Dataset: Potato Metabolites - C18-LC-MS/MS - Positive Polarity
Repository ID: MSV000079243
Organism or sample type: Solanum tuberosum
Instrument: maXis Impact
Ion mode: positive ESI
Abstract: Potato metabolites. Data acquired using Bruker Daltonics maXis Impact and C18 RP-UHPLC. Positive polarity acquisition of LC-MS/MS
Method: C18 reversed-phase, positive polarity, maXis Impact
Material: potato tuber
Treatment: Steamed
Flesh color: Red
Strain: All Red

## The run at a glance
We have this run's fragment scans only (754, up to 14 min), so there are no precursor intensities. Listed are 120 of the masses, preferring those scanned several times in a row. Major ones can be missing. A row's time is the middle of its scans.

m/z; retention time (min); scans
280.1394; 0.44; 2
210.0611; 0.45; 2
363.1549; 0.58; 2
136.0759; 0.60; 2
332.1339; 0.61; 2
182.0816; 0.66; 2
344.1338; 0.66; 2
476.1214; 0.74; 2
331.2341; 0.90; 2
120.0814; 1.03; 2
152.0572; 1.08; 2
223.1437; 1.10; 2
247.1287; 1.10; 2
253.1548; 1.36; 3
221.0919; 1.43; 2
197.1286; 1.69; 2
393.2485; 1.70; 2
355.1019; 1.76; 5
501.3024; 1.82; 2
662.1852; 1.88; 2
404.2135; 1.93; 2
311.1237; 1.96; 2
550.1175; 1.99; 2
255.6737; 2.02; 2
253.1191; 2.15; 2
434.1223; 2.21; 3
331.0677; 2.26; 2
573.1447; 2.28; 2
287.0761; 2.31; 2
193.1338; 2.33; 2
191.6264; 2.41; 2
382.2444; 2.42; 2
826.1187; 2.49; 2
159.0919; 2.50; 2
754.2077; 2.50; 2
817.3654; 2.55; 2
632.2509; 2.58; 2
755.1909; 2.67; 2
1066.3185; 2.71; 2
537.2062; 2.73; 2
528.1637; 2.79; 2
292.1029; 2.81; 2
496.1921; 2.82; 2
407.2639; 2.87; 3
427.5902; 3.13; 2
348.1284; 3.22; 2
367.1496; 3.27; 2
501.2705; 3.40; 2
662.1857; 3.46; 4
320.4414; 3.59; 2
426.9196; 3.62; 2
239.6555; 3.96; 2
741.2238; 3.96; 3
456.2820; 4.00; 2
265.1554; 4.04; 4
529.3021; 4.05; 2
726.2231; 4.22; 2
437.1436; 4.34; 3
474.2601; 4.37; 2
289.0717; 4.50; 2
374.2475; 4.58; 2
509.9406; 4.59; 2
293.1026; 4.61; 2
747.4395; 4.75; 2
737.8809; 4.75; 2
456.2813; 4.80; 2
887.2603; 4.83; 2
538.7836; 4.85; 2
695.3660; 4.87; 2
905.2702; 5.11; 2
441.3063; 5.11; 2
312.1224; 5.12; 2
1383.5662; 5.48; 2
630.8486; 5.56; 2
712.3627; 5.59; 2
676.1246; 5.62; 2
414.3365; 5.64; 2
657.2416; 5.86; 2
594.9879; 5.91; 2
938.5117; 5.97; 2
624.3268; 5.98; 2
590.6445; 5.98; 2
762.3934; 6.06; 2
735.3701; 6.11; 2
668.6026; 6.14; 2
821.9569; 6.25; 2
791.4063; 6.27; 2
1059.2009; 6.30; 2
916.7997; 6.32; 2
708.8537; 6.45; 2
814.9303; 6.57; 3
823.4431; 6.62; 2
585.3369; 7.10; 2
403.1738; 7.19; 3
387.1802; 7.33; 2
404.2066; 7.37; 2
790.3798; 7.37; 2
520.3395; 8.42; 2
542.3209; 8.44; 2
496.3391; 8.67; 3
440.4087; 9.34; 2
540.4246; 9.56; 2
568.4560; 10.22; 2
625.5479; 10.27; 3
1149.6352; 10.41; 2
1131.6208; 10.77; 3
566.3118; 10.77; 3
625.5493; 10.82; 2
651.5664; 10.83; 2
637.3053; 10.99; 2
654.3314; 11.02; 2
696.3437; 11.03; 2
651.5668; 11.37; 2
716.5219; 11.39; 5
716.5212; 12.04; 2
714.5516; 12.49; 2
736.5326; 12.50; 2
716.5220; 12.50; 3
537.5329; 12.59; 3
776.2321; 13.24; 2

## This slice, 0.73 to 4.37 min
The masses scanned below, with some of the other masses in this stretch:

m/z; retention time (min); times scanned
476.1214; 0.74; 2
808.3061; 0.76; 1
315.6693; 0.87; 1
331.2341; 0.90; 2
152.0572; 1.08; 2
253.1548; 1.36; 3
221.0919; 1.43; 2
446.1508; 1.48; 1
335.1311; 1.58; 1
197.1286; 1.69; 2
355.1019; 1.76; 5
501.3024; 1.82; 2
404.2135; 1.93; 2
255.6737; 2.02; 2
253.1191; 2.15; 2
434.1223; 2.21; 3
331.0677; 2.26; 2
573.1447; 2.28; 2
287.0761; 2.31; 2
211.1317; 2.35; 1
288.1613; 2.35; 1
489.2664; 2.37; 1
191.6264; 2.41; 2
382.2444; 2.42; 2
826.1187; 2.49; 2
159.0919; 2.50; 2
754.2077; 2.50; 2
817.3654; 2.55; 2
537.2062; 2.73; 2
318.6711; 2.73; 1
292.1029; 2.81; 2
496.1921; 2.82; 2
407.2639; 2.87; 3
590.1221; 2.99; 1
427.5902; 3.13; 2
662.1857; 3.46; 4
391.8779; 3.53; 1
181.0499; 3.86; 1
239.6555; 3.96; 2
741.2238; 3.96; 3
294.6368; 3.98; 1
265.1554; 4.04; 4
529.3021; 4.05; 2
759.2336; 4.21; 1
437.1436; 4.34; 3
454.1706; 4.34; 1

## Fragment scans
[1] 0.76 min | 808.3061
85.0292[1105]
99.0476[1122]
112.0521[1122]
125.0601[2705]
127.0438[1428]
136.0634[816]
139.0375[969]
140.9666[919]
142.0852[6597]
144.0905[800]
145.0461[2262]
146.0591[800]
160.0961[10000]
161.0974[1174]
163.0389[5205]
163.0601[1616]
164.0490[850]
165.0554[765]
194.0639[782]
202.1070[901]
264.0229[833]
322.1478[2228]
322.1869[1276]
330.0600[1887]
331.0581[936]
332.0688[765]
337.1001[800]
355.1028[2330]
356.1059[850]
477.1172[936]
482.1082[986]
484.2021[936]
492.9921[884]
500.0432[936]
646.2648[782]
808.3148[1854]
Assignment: Fragments with one fitting formula: 125.0601 C7H9O2+, 85.0292 C4H5O2+.

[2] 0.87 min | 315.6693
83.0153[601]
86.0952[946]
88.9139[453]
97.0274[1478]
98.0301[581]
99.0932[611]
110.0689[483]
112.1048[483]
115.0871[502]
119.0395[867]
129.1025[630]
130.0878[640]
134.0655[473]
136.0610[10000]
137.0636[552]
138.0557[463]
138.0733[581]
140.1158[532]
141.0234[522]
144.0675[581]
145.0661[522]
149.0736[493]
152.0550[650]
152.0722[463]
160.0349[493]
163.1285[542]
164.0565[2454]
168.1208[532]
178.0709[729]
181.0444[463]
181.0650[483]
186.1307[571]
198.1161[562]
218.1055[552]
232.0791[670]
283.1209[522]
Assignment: Fragments with one fitting formula: 115.0871 C5H11N2O+.

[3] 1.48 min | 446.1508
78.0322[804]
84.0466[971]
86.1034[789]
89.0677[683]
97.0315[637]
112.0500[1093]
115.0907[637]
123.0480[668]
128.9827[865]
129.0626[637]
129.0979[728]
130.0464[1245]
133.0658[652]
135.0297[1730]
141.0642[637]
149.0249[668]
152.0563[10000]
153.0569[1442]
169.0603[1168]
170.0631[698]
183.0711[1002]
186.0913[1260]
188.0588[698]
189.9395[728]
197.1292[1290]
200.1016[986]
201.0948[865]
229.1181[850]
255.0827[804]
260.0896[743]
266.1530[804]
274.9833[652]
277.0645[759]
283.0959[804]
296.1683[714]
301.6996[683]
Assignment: Fragments with one fitting formula: 169.0603 C7H9N2O3+, 112.0500 C4H6N3O+.

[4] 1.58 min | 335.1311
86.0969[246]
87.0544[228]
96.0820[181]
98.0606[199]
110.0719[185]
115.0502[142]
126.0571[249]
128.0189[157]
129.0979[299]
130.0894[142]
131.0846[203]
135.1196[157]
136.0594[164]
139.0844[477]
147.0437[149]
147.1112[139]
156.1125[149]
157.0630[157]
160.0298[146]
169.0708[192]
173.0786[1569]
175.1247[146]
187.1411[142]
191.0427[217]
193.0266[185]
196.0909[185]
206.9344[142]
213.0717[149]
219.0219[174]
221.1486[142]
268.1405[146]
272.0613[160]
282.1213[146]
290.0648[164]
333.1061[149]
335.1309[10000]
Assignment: Neutral losses: C6H10O5 to 173.0786. Fragments with one fitting formula: 156.1125 C7H14N3O+, 98.0606 C5H8NO+, 87.0544 C3H7N2O+, 86.0969 C5H12N+.

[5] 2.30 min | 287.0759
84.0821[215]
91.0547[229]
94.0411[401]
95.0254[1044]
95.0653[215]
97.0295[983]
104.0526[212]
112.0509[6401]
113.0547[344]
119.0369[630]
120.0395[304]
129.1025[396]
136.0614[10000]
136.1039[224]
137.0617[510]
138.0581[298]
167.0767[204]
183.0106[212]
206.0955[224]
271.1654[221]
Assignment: Ion formula probably C11H12N4NaO4+. This ion alone may not settle the call.

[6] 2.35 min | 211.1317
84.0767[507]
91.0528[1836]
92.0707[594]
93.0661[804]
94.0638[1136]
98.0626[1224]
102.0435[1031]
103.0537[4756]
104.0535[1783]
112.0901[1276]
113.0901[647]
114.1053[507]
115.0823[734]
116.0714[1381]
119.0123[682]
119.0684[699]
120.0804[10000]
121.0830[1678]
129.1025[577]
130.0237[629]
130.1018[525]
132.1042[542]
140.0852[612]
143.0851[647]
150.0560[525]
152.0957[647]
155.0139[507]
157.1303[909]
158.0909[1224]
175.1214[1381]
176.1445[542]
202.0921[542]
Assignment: No annotation.

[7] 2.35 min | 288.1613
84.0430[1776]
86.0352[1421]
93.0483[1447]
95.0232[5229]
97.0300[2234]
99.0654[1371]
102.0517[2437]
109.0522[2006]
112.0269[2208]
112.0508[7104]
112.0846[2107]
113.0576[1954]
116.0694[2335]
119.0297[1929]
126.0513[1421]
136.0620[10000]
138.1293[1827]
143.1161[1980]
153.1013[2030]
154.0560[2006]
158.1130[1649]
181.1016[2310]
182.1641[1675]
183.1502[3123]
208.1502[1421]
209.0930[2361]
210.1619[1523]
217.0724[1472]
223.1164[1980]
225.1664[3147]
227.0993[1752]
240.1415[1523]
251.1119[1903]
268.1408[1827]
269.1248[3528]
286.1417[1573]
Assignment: No confident match or formula.

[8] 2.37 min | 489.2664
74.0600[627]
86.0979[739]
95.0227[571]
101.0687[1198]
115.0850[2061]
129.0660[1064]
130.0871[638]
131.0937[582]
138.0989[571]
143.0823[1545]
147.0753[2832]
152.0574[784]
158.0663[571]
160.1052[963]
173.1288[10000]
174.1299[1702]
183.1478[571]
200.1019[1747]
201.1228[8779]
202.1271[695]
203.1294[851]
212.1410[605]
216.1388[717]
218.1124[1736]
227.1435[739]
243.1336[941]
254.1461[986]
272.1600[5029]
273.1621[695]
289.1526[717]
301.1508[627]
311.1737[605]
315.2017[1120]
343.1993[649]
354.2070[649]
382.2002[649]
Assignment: Fragments with one fitting formula: 147.0753 C5H11N2O3+, 130.0871 C6H12NO2+, 74.0600 C3H8NO+.

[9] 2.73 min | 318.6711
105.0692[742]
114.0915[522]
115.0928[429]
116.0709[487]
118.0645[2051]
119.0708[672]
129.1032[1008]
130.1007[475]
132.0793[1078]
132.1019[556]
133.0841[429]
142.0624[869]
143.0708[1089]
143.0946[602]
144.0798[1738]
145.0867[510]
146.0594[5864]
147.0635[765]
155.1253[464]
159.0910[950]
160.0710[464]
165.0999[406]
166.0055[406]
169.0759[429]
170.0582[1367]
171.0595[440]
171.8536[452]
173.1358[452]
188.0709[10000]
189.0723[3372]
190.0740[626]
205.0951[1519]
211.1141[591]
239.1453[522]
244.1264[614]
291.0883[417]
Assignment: Fragments with one fitting formula: 118.0645 C8H8N+, 105.0692 C8H9+.

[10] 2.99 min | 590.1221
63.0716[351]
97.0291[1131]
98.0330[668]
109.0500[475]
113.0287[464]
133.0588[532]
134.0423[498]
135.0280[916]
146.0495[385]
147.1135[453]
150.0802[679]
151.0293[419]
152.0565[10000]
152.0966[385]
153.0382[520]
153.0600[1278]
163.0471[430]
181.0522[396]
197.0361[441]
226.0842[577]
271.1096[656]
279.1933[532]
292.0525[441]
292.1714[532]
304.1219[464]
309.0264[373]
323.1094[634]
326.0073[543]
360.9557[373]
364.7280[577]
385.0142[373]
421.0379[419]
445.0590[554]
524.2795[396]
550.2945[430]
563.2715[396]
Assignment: C19H25N7O13P+; most likely C19H24N7O13P as [M+H]+. No structure assigned.
Annotated peaks:
197.0361 = C9H10O3P+
152.0565 = C5H6N5O+
147.1135 = C6H15N2O2+
135.0280 = C4H7O5+
97.0291 = C5H5O2+
Ranked candidates for C19H24N7O13P [M+H]+:
N=c1nc(O)c2ncn(C3OC(COP(=O)(O)OC4C(O)C(CO)OC4n4ccc(O)nc4=O)C(O)C3O)c2[nH]1 (0.15)
Nc1nc2c(ncn2C2OC(CO)C(OP(=O)(O)OCC3OC(n4ccc(=O)[nH]c4=O)C(O)C3O)C2O)c(=O)[nH]1 (0.09)
Nc1nc2c(ncn2C2OC(COP(=O)(O)OC3C(CO)OC(n4ccc(=O)[nH]c4=O)C3O)C(O)C2O)c(=O)[nH]1 (0.07)
Nc1nc2c(ncn2C2OC(COP(=O)(O)OCC3OC(n4ccc(=O)[nH]c4=O)C(O)C3O)C(O)C2O)c(=O)[nH]1 (0.05)
Nc1nc2c(ncn2C2OC(CO)C(OP(=O)(O)OC3C(CO)OC(n4ccc(=O)[nH]c4=O)C3O)C2O)c(=O)[nH]1 (0.04)
none of these (0.60)

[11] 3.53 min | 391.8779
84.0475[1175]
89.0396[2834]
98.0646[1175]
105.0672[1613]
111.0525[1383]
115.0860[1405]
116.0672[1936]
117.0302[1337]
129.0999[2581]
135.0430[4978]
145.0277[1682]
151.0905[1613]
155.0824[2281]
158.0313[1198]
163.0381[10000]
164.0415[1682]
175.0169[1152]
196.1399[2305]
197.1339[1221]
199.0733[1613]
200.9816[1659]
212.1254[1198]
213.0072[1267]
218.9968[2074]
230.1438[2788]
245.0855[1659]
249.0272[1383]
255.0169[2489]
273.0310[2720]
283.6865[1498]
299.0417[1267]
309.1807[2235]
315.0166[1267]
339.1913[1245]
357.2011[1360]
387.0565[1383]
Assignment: Fragments with one fitting formula: 115.0860 C5H11N2O+, 89.0396 C7H5+.

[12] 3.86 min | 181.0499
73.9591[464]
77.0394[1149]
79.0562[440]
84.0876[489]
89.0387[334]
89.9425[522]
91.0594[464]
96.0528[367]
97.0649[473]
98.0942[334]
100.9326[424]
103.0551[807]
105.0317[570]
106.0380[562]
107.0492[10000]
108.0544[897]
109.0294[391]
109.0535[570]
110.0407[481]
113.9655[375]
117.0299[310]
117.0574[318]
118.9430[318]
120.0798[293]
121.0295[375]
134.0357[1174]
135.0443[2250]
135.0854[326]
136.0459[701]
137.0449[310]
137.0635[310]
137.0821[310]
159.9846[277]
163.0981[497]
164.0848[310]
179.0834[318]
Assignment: C9H9O4+; most likely C9H8O4 as [M+H]+. No structure assigned.
Annotated peaks:
135.0443 = C8H7O2+
134.0357 = C8H6O2+•
107.0492 = C7H7O+
103.0551 = C8H7+
97.0649 = C6H9O+
77.0394 = C6H5+

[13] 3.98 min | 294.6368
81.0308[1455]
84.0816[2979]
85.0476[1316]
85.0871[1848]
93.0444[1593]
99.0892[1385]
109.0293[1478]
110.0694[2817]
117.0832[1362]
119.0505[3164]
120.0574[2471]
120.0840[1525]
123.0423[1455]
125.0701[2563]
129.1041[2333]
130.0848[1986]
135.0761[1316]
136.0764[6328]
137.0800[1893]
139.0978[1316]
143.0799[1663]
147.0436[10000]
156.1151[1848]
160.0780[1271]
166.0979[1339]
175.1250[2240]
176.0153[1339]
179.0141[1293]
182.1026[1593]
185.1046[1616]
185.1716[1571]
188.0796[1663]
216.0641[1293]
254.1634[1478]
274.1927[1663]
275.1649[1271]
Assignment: Fragments with one fitting formula: 93.0444 C5H5N2+, 84.0816 C5H10N+.

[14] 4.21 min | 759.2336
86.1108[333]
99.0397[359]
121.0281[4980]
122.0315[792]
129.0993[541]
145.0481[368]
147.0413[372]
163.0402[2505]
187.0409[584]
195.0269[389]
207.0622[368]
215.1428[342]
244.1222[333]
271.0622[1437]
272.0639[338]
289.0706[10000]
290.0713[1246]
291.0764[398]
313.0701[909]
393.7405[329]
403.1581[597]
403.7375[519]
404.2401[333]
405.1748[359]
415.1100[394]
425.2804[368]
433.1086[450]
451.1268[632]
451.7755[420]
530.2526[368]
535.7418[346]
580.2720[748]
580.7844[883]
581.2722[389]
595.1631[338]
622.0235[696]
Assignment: Ion formula probably C33H43O20+. This scan alone may not settle the call.
Annotated peaks:
451.1268 = C14H27O16+
403.1581 = C18H27O10+
313.0701 = C17H13O6+
289.0706 = C15H13O6+
121.0281 = C7H5O2+

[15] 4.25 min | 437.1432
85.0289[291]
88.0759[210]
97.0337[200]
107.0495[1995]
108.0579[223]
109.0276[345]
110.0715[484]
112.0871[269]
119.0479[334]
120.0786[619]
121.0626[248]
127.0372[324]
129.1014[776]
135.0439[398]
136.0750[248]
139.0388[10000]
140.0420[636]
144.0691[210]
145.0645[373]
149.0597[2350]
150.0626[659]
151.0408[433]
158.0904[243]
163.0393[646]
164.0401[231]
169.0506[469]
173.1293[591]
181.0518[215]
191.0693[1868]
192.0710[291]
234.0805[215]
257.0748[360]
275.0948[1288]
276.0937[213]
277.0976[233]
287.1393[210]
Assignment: Level 3: C21H24O10 | [M+H]+ | OCC1OC(Oc2cc(O)c3c(c2)OC(c2ccc(O)cc2)C(O)C3)C(O)C(O)C1O or isomer. (Phenylpropanoids and polyketides / Flavonoids).
Annotated peaks:
191.0693 = C11H11O3+
163.0393 = C9H7O3+
149.0597 = C9H9O2+
145.0645 = C10H9O+
139.0388 = C7H7O3+
135.0439 = C8H7O2+
107.0495 = C7H7O+

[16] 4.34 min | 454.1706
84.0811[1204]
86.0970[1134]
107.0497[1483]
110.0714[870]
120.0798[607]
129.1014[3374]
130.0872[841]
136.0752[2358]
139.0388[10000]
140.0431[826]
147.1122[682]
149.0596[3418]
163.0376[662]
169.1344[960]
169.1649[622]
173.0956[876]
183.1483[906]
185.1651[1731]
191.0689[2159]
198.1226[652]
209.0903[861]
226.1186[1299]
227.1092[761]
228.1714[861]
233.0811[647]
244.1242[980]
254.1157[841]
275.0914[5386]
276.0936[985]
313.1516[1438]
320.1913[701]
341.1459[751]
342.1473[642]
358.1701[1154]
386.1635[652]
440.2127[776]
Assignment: Appears at about the same time as scan 15, and together they fit one molecule, C21H24O10, as [M+H]+ there and [M+NH4]+ here. So this ion is probably C21H28NO10+.
Annotated peaks:
313.1516 = C15H23NO6+•
275.0914 = C15H15O5+
254.1157 = C16H16NO2+
233.0811 = C13H13O4+
226.1186 = C12H18O4+•
191.0689 = C11H11O3+
173.0956 = C12H13O+
149.0596 = C9H9O2+
139.0388 = C7H7O3+
107.0497 = C7H7O+

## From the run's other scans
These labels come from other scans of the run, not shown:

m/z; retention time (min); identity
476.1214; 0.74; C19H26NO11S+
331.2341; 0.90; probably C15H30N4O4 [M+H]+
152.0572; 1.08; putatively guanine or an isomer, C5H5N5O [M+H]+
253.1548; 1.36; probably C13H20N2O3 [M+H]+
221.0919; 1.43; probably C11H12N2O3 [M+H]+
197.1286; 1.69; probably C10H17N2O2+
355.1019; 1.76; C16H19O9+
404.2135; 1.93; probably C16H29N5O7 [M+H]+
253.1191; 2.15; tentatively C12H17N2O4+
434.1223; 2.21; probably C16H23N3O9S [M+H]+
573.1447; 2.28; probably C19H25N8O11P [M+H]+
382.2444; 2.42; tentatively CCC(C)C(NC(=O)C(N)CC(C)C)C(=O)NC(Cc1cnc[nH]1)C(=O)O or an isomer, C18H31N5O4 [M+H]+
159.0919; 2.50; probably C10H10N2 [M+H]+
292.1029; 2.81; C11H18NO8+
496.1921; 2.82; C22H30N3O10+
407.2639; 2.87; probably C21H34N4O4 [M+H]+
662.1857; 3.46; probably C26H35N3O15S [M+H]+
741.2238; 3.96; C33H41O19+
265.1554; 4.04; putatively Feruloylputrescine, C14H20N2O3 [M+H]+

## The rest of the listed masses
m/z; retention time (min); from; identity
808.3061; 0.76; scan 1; no label
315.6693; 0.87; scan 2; no label
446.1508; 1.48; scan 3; no label
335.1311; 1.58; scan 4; no label
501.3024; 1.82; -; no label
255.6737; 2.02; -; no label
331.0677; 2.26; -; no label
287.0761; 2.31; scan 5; tentatively C11H12N4NaO4+
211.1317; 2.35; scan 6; no label
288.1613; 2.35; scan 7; no label
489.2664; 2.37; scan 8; no label
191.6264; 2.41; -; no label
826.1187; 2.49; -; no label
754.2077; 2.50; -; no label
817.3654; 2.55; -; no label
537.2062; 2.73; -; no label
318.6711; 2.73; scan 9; no label
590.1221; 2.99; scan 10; probably C19H24N7O13P [M+H]+
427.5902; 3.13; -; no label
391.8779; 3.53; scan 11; no label
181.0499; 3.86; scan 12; probably C9H8O4 [M+H]+
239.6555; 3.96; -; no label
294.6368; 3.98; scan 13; no label
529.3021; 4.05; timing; probably [2M+H]+ of the molecule that gives 265.1554 (putatively Feruloylputrescine)
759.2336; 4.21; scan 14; tentatively C33H43O20+
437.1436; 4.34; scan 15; tentatively OCC1OC(Oc2cc(O)c3c(c2)OC(c2ccc(O)cc2)C(O)C3)C(O)C(O)C1O or an isomer, C21H24O10 [M+H]+
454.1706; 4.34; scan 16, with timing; probably [M+NH4]+ of the molecule that gives 437.1436 (C21H24O10)

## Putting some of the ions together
- At 4.04 min, 2 masses probably come from one molecule, putatively Feruloylputrescine (C14H20N2O3): 265.1554 [M+H]+ and 529.3021 [2M+H]+.
- At 4.34 min, 2 masses probably come from one molecule, tentatively OCC1OC(Oc2cc(O)c3c(c2)OC(c2ccc(O)cc2)C(O)C3)C(O)C(O)C1O or an isomer (C21H24O10): 437.1436 [M+H]+ and 454.1706 [M+NH4]+.